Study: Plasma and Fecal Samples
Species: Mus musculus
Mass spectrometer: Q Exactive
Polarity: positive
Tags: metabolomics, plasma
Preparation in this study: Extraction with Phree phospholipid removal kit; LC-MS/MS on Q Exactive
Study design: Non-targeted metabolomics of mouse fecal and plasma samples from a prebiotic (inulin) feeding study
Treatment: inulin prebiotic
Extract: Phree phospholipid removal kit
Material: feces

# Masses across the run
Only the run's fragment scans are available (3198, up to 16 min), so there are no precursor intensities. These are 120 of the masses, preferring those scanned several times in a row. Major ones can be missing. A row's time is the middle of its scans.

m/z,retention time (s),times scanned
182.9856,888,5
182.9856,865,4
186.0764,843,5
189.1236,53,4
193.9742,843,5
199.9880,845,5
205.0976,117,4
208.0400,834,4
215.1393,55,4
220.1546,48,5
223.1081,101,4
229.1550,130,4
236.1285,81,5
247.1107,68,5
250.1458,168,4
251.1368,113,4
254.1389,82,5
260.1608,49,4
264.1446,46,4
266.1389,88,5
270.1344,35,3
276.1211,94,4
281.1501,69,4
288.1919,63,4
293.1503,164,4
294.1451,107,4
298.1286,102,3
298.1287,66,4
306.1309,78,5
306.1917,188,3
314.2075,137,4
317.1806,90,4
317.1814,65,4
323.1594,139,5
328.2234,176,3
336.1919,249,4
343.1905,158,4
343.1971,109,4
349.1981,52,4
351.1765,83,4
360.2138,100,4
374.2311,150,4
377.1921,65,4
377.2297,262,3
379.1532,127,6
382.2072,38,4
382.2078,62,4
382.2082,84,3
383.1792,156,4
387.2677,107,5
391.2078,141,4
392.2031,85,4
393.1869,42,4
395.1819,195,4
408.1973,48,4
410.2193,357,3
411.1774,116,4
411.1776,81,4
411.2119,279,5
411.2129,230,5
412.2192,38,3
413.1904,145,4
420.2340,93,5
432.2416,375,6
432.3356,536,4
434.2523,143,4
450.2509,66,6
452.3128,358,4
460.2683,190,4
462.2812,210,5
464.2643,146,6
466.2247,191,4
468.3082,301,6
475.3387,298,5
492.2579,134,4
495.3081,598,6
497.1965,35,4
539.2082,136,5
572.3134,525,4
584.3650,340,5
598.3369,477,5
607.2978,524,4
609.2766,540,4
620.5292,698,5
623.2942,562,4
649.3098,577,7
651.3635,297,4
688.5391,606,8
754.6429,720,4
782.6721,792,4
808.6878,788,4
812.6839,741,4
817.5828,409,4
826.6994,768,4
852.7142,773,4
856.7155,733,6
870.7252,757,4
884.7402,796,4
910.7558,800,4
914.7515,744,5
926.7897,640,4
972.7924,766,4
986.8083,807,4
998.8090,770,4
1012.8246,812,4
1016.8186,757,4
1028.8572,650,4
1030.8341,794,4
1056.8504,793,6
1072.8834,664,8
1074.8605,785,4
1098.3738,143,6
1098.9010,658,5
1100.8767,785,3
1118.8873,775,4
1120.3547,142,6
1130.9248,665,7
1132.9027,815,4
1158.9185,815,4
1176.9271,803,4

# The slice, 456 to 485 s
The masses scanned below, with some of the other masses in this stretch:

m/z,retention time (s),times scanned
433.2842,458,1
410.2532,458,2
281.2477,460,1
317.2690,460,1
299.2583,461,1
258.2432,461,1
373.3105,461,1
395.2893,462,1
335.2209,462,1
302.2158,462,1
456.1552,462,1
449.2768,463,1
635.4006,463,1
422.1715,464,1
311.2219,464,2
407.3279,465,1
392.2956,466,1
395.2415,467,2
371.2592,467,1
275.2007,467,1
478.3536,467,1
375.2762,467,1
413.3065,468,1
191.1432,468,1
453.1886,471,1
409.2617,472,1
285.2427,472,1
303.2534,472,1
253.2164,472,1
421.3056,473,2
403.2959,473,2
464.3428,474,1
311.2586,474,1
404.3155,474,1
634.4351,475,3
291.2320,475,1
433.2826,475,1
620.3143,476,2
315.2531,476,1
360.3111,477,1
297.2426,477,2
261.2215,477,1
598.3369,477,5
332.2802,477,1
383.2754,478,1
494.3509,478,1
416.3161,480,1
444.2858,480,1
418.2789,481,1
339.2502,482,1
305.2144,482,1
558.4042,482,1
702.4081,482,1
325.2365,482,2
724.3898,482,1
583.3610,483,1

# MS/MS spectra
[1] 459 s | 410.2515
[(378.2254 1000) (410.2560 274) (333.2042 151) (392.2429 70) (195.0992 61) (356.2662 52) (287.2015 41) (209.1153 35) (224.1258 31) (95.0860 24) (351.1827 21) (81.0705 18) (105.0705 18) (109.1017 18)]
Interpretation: Precursor loses CH4O to 378.2254. Candidate ion formulas, none certain: C20H37NNaO6+ 0.35. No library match.

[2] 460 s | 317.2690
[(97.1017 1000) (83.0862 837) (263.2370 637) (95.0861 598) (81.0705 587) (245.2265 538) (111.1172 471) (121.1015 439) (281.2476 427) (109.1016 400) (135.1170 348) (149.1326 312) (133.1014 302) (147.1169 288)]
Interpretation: Level 3: related to the [M+H]+ ion of 8-hydroxy-8-(3-octyloxiran-2-yl)octanoic acid, CCCCCCCCC1OC1C(O)CCCCCCC(=O)O, with +H2 (+2.0157 Da). (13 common, 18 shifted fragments) So [M+H]+ of C18H36O4. Most simply two more hydrogens (a reduced form), position undetermined. Treat the relationship as a lead only.
Peak assignments:
- 81.0705 = C6H9+
- 83.0862 = C6H11+
- 95.0861 = C7H11+
- 97.1017 = C7H13+
- 109.1016 = C8H13+
- 111.1172 = C8H15+
- 121.1015 = C9H13+
- 133.1014 = C10H13+
- 135.1170 = C10H15+
- 147.1169 = C11H15+
- 149.1326 = C11H17+
- 245.2265 = C18H29+
- 263.2370 = C18H31O+ loss of 3 H2O
- 281.2476 = C18H33O2+ loss of 2 H2O

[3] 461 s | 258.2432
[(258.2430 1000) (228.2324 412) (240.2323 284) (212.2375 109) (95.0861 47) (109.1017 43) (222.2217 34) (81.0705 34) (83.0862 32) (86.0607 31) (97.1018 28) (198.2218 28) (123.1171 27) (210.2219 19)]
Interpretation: The ion is C15H32NO2+.
Peak assignments:
- 81.0705 = C6H9+
- 83.0862 = C6H11+
- 86.0607 = C4H8NO+
- 95.0861 = C7H11+
- 97.1018 = C7H13+
- 109.1017 = C8H13+
- 123.1171 = C9H15+
- 198.2218 = C13H28N+ loss of C2H4O2
- 210.2219 = C14H28N+ loss of CH4O2
- 212.2375 = C14H30N+ loss of CH2O2
- 222.2217 = C15H28N+ loss of 2 H2O
- 228.2324 = C14H30NO+ loss of CH2O
- 240.2323 = C15H30NO+ loss of H2O
- 258.2430 = precursor

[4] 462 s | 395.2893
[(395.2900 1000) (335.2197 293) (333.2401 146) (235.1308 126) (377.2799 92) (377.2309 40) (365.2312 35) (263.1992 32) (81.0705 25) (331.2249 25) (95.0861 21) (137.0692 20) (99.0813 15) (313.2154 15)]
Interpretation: Ion formula probably C20H40N2NaO4+. Another ion of the same compound would help confirm this.
Peak assignments:
- 81.0705 = C6H9+
- 95.0861 = C7H11+
- 99.0813 = C6H11O+
- 137.0692 = C5H10N2NaO+
- 235.1308 = C12H20NaO3+
- 263.1992 = C15H28NaO2+
- 333.2401 = C19H34NaO3+ loss of CH6N2O
- 335.2197 = C18H32NaO4+ loss of C2H8N2
- 377.2799 = C20H38N2NaO3+ loss of H2O
- 395.2900 = precursor

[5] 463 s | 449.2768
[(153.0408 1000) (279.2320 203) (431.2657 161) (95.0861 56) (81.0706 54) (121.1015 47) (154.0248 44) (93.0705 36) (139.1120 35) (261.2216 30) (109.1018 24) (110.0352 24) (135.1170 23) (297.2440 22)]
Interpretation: Precursor loses H2O to 431.2657. Low-mass fragments fit 95.0861 C7H11+, 81.0706 C6H9+. Candidate ion formulas, none certain: C23H37N4O5+ 0.49. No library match.

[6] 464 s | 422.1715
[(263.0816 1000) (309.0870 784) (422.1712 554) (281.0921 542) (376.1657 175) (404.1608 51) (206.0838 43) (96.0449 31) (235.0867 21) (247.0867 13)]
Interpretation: Likely formula C23H23N3O5 ([M+H]+, ion C23H24N3O5+).
Peak assignments:
- 263.0816 = C16H11N2O2+
- 281.0921 = C16H13N2O3+
- 309.0870 = C17H13N2O4+
- 376.1657 = C22H22N3O3+ loss of CH2O2
- 404.1608 = C23H22N3O4+ loss of H2O
- 422.1712 = precursor
Possible structures for C23H23N3O5 [M+H]+ (probability):
- CC(C)CC(NC(=O)c1cc2c([nH]c3ccccc32)c(-c2ccc(CO)o2)n1)C(=O)O (in silico) (11%)
- CCC(C)C(NC(=O)c1cc2c([nH]c3ccccc32)c(-c2ccc(CO)o2)n1)C(=O)O (in silico) (8%)
- something else (81%)

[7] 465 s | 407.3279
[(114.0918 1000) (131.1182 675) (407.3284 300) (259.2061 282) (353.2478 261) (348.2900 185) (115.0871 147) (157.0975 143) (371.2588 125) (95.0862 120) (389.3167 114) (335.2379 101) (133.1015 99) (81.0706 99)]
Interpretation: The ion is C24H43N2O3+.
Peak assignments:
- 81.0706 = C6H9+
- 95.0862 = C7H11+
- 114.0918 = C6H12NO+
- 115.0871 = C5H11N2O+
- 131.1182 = C6H15N2O+
- 133.1015 = C10H13+
- 157.0975 = C7H13N2O2+
- 259.2061 = C18H27O+
- 348.2900 = C22H38NO2+ loss of C2H5NO
- 389.3167 = C24H41N2O2+ loss of H2O
- 407.3284 = precursor

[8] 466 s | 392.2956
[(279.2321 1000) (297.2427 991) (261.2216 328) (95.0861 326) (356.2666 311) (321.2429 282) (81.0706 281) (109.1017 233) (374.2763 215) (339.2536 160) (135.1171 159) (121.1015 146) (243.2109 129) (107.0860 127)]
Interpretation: Low-mass fragments fit 135.1171 C10H15+, 121.1015 C9H13+, 109.1017 C8H13+, 107.0860 C8H11+, 95.0861 C7H11+, 81.0706 C6H9+. No confident formula. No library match.

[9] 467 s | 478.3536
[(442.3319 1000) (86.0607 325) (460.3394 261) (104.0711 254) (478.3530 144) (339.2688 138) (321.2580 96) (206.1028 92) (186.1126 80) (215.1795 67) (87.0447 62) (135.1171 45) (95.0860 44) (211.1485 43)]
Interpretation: Likely formula C28H47NO5 ([M+H]+, ion C28H48NO5+). Class: Steroids and steroid derivatives.
Peak assignments:
- 86.0607 = C4H8NO+
- 87.0447 = C4H7O2+
- 95.0860 = C7H11+
- 104.0711 = C4H10NO2+
- 135.1171 = C10H15+
- 186.1126 = C9H16NO3+
- 206.1028 = C8H16NO5+
- 211.1485 = C16H19+
- 215.1795 = C16H23+
- 442.3319 = C28H44NO3+ loss of 2 H2O
- 478.3530 = precursor
Possible structures for C28H47NO5 [M+H]+ (probability):
- CC(CCC(=O)NCCCC(=O)O)C1CCC2C3CCC4CC(O)CCC4(C)C3CC(O)C12C (in silico) (12%)
- something else (88%)

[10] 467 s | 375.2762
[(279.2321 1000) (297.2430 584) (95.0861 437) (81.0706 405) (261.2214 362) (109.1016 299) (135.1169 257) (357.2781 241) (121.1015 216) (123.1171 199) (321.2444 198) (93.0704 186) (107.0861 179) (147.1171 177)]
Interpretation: Likely formula C20H38O6 ([M+H]+, ion C20H39O6+).
Peak assignments:
- 81.0706 = C6H9+
- 93.0704 = C7H9+
- 95.0861 = C7H11+
- 107.0861 = C8H11+
- 109.1016 = C8H13+
- 121.1015 = C9H13+
- 123.1171 = C9H15+
- 135.1169 = C10H15+
- 147.1171 = C11H15+
- 261.2214 = C18H29O+
- 279.2321 = C18H31O2+
- 297.2430 = C18H33O3+ loss of C2H6O3
- 321.2444 = C20H33O3+ loss of 3 H2O

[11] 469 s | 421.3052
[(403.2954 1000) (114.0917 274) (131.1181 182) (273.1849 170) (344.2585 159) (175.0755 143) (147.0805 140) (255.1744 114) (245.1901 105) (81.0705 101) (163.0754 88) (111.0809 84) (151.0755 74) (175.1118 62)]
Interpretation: Likely formula C24H40N2O4 ([M+H]+, ion C24H41N2O4+).
Peak assignments:
- 81.0705 = C6H9+
- 111.0809 = C7H11O+
- 114.0917 = C6H12NO+
- 131.1181 = C6H15N2O+
- 147.0805 = C10H11O+
- 151.0755 = C9H11O2+
- 163.0754 = C10H11O2+
- 175.0755 = C11H11O2+
- 175.1118 = C12H15O+
- 245.1901 = C17H25O+
- 273.1849 = C18H25O2+
- 344.2585 = C22H34NO2+ loss of C2H7NO2
- 403.2954 = C24H39N2O3+ loss of H2O

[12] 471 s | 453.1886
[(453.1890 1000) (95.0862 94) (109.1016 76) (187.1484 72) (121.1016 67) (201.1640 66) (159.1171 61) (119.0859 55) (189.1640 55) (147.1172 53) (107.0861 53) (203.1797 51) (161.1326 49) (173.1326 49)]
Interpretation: Candidate ion formulas, none certain: C19H34O10P+ 0.60; C24H30NaO7+ 0.14; C21H29N2O9+ 0.10. The first would be C19H33O10P as [M+H]+. Under C19H34O10P+: peaks explained: 203.1797 C15H23+, 201.1640 C15H21+, 189.1640 C14H21+, 187.1484 C14H19+, 173.1326 C13H17+, 161.1326 C12H17+, 159.1171 C12H15+, 147.1172 C11H15+, 121.1016 C9H13+, 119.0859 C9H11+, 109.1016 C8H13+, 107.0861 C8H11+, 95.0862 C7H11+. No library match.

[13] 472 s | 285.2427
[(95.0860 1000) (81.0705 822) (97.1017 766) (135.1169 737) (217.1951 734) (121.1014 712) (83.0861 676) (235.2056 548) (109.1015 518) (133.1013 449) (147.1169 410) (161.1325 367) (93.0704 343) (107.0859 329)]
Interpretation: The ion is C17H33O3+.
Peak assignments:
- 81.0705 = C6H9+
- 83.0861 = C6H11+
- 93.0704 = C7H9+
- 95.0860 = C7H11+
- 97.1017 = C7H13+
- 107.0859 = C8H11+
- 109.1015 = C8H13+
- 121.1014 = C9H13+
- 133.1013 = C10H13+
- 135.1169 = C10H15+
- 147.1169 = C11H15+
- 217.1951 = C16H25+
- 235.2056 = C16H27O+

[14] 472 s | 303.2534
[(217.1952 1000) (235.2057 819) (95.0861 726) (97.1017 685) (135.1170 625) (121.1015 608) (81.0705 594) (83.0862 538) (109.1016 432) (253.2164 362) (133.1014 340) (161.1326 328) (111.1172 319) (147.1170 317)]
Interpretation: Likely formula C17H34O4 ([M+H]+, ion C17H35O4+).
Peak assignments:
- 81.0705 = C6H9+
- 83.0862 = C6H11+
- 95.0861 = C7H11+
- 97.1017 = C7H13+
- 109.1016 = C8H13+
- 111.1172 = C8H15+
- 121.1015 = C9H13+
- 133.1014 = C10H13+
- 135.1170 = C10H15+
- 147.1170 = C11H15+
- 161.1326 = C12H17+
- 217.1952 = C16H25+
- 235.2057 = C16H27O+
- 253.2164 = C16H29O2+
Possible structures for C17H34O4 [M+H]+ (probability):
- methyl 10,16-dihydroxyhexadecanoate, COC(=O)CCCCCCCCC(O)CCCCCCO (28%)
- methyl 9,16-dihydroxyhexadecanoate, COC(=O)CCCCCCCC(O)CCCCCCCO (14%)
- methyl 7,16-dihydroxyhexadecanoate, COC(=O)CCCCCC(O)CCCCCCCCCO (4%)
- methyl 8,16-dihydroxyhexadecanoate, COC(=O)CCCCCCC(O)CCCCCCCCO (3%)
- something else (51%)

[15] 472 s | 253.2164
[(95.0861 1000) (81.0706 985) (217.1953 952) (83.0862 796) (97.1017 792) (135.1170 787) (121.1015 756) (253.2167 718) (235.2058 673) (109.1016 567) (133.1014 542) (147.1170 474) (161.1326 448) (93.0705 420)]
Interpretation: The ion is C16H29O2+.
Peak assignments:
- 81.0706 = C6H9+
- 83.0862 = C6H11+
- 93.0705 = C7H9+
- 95.0861 = C7H11+
- 97.1017 = C7H13+
- 109.1016 = C8H13+
- 121.1015 = C9H13+
- 133.1014 = C10H13+
- 135.1170 = C10H15+
- 217.1953 = C16H25+ loss of 2 H2O
- 235.2058 = C16H27O+ loss of H2O
- 253.2167 = precursor

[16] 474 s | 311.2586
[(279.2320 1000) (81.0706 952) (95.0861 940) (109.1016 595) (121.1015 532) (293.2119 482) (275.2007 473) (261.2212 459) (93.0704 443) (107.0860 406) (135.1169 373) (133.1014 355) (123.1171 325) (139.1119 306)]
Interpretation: The ion is C19H35O3+.
Peak assignments:
- 81.0706 = C6H9+
- 93.0704 = C7H9+
- 95.0861 = C7H11+
- 107.0860 = C8H11+
- 109.1016 = C8H13+
- 121.1015 = C9H13+
- 123.1171 = C9H15+
- 133.1014 = C10H13+
- 135.1169 = C10H15+
- 139.1119 = C9H15O+
- 261.2212 = C18H29O+
- 279.2320 = C18H31O2+ loss of CH4O

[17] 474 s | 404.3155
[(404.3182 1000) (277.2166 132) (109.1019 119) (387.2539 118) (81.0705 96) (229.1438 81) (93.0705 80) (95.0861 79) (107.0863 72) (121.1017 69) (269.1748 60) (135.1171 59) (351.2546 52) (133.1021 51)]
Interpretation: Ion formula probably C25H42NO3+.
Peak assignments:
- 81.0705 = C6H9+
- 93.0705 = C7H9+
- 95.0861 = C7H11+
- 107.0863 = C8H11+
- 109.1019 = C8H13+
- 121.1017 = C9H13+
- 133.1021 = C10H13+
- 135.1171 = C10H15+
- 277.2166 = C18H29O2+
- 404.3182 = precursor

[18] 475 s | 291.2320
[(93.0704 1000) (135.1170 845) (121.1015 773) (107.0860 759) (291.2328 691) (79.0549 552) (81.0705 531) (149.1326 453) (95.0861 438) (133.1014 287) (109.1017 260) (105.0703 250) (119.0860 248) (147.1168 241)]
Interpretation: The ion is C19H31O2+. Class: Fatty Acyls.
Peak assignments:
- 79.0549 = C6H7+
- 81.0705 = C6H9+
- 93.0704 = C7H9+
- 95.0861 = C7H11+
- 105.0703 = C8H9+
- 107.0860 = C8H11+
- 109.1017 = C8H13+
- 119.0860 = C9H11+
- 121.1015 = C9H13+
- 133.1014 = C10H13+
- 135.1170 = C10H15+
- 147.1168 = C11H15+
- 149.1326 = C11H17+
- 291.2328 = precursor

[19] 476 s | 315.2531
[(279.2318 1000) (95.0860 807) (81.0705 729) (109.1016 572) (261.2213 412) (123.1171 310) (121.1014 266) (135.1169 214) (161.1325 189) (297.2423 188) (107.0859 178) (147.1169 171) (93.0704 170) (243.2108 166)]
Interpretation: Likely formula C18H34O4 ([M+H]+, ion C18H35O4+).
Peak assignments:
- 81.0705 = C6H9+
- 93.0704 = C7H9+
- 95.0860 = C7H11+
- 107.0859 = C8H11+
- 109.1016 = C8H13+
- 121.1014 = C9H13+
- 123.1171 = C9H15+
- 135.1169 = C10H15+
- 147.1169 = C11H15+
- 161.1325 = C12H17+
- 243.2108 = C18H27+
- 261.2213 = C18H29O+ loss of 3 H2O
- 279.2318 = C18H31O2+ loss of 2 H2O
- 297.2423 = C18H33O3+ loss of H2O
Possible structures for C18H34O4 [M+H]+ (probability):
- 18-hydroxy-(9,10)-epoxy-octadecanoate, O=C(O)CCCCCCCC1OC1CCCCCCCCO (10%)
- something else (90%)

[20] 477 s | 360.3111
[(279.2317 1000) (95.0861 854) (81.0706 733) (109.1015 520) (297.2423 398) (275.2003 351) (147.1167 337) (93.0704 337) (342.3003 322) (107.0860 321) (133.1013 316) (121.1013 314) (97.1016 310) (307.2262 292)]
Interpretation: Ion formula probably C20H42NO4+.
Peak assignments:
- 81.0706 = C6H9+
- 93.0704 = C7H9+
- 95.0861 = C7H11+
- 97.1016 = C7H13+
- 107.0860 = C8H11+
- 109.1015 = C8H13+
- 121.1013 = C9H13+
- 133.1013 = C10H13+
- 147.1167 = C11H15+
- 279.2317 = C18H31O2+
- 297.2423 = C18H33O3+
- 342.3003 = C20H40NO3+ loss of H2O

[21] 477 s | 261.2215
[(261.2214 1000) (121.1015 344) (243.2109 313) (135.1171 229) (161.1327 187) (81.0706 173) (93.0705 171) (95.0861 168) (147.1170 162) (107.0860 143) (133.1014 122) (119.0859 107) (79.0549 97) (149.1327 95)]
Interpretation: The ion is C18H29O+.
Peak assignments:
- 79.0549 = C6H7+
- 81.0706 = C6H9+
- 93.0705 = C7H9+
- 95.0861 = C7H11+
- 107.0860 = C8H11+
- 119.0859 = C9H11+
- 121.1015 = C9H13+
- 133.1014 = C10H13+
- 135.1171 = C10H15+
- 147.1170 = C11H15+
- 149.1327 = C11H17+
- 161.1327 = C12H17+
- 243.2109 = C18H27+ loss of H2O
- 261.2214 = precursor

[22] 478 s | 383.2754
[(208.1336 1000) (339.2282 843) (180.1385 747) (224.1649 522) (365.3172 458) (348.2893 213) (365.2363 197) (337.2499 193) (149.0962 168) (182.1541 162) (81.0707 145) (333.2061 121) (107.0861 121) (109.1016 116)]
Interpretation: Low-mass fragments fit 109.1016 C8H13+, 107.0861 C8H11+, 81.0707 C6H9+. No confident formula. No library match.

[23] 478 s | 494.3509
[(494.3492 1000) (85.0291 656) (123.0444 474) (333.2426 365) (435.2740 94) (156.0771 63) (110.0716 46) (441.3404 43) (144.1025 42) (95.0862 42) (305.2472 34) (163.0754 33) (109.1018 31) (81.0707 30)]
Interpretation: Low-mass fragments fit 156.0771 C6H10N3O2+, 144.1025 C7H14NO2+, 123.0444 C7H7O2+, 110.0716 C5H8N3+, 95.0862 C7H11+, 85.0291 C4H5O2+. No confident formula. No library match.

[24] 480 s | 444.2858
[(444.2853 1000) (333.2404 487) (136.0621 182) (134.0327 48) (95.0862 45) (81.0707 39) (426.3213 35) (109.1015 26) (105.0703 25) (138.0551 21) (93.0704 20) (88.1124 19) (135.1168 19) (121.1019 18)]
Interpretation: Low-mass fragments fit 136.0621 C5H6N5+, 109.1015 C8H13+, 105.0703 C8H9+, 95.0862 C7H11+, 81.0707 C6H9+. No confident formula. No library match.

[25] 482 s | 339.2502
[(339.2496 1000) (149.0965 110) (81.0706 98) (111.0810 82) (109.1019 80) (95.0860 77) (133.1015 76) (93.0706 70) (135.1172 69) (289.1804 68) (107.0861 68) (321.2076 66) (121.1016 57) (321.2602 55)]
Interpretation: Likely formula C18H36O4 ([M+Na]+, ion C18H36NaO4+). Another ion of the same compound would help confirm this.
Peak assignments:
- 81.0706 = C6H9+
- 93.0706 = C7H9+
- 95.0860 = C7H11+
- 107.0861 = C8H11+
- 109.1019 = C8H13+
- 111.0810 = C7H11O+
- 121.1016 = C9H13+
- 133.1015 = C10H13+
- 135.1172 = C10H15+
- 149.0965 = C10H13O+
- 339.2496 = precursor

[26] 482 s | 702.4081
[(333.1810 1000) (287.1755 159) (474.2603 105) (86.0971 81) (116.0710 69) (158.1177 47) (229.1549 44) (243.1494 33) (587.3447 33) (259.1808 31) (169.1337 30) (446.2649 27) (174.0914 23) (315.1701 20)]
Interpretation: Likely formula C36H55N5O9 ([M+H]+, ion C36H56N5O9+).
Peak assignments:
- 86.0971 = C5H12N+
- 116.0710 = C5H10NO2+
- 158.1177 = C8H16NO2+
- 229.1549 = C11H21N2O3+
- 287.1755 = C17H23N2O2+
- 333.1810 = C18H25N2O4+
- 474.2603 = C25H36N3O6+

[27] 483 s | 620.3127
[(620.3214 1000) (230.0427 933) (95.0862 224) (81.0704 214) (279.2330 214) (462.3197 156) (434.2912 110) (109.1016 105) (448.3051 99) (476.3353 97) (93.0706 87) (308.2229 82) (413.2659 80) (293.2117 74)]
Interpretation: Low-mass fragments fit 109.1016 C8H13+, 95.0862 C7H11+, 93.0706 C7H9+, 81.0704 C6H9+. No confident formula. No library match.

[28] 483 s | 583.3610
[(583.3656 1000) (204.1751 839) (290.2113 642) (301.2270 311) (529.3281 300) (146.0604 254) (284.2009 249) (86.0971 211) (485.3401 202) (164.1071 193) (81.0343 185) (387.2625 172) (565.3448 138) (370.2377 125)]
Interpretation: Low-mass fragments fit 86.0971 C5H12N+, 81.0343 C5H5O+. No confident formula. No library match.

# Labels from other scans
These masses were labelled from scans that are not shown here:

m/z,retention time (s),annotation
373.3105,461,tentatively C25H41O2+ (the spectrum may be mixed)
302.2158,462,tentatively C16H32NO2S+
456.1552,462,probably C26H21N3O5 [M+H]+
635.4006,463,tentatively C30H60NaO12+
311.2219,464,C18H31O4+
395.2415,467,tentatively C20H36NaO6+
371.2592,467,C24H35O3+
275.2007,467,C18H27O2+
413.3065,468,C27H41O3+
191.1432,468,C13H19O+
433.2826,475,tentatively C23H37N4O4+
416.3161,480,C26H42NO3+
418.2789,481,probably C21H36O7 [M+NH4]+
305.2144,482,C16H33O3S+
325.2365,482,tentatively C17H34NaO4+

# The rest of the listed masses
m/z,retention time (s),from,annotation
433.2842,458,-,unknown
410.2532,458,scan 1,unknown
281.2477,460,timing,probably [M+H-2H2O]+ of the molecule that gives 317.2690 (C18H36O4)
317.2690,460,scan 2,probably C18H36O4 [M+H]+
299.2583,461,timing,probably [M+H-H2O]+ of the molecule that gives 317.2690 (C18H36O4)
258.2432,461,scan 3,C15H32NO2+
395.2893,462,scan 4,tentatively C20H40N2NaO4+
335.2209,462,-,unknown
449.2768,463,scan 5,unknown
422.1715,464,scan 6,probably C23H23N3O5 [M+H]+
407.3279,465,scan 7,C24H43N2O3+
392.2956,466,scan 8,unknown
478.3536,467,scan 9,probably C28H47NO5 [M+H]+
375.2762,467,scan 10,probably C20H38O6 [M+H]+
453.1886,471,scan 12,unknown
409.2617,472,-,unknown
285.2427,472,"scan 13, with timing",probably [M+H-H2O]+ of the molecule that gives 303.2534 (C17H34O4)
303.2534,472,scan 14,probably C17H34O4 [M+H]+
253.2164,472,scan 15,C16H29O2+
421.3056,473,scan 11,probably C24H40N2O4 [M+H]+
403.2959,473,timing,probably [M+H-H2O]+ of the molecule that gives 421.3056 (C24H40N2O4)
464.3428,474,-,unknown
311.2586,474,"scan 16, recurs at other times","C19H35O3+ (perhaps background, or a peak's tail)"
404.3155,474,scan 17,tentatively C25H42NO3+
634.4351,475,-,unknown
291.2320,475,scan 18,C19H31O2+
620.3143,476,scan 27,unknown
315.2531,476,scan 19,probably C18H34O4 [M+H]+
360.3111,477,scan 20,tentatively C20H42NO4+
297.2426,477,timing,probably [M+H-H2O]+ of the molecule that gives 315.2531 (C18H34O4)
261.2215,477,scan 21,C18H29O+
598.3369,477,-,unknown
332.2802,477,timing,probably [M+NH4]+ of the molecule that gives 315.2531 (C18H34O4)
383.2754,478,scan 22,unknown
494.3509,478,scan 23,unknown
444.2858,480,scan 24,unknown
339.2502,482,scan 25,probably C18H36O4 [M+Na]+
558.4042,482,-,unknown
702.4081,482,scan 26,probably C36H55N5O9 [M+H]+
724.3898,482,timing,probably [M+Na]+ of the molecule that gives 702.4081 (C36H55N5O9)
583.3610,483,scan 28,unknown

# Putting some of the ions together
- At 460 s, 3 masses probably come from one molecule, C18H36O4: 317.2690 [M+H]+, 299.2583 [M+H-H2O]+ and 281.2477 [M+H-2H2O]+.
- At 472 s, 2 masses probably come from one molecule, C17H34O4: 303.2534 [M+H]+ and 285.2427 [M+H-H2O]+.
- At 473 s, 2 masses probably come from one molecule, C24H40N2O4: 421.3056 [M+H]+ and 403.2959 [M+H-H2O]+.
- At 476 s, 3 masses probably come from one molecule, C18H34O4: 315.2531 [M+H]+, 332.2802 [M+NH4]+ and 297.2426 [M+H-H2O]+.
- At 482 s, 2 masses probably come from one molecule, C36H55N5O9: 702.4081 [M+H]+ and 724.3898 [M+Na]+.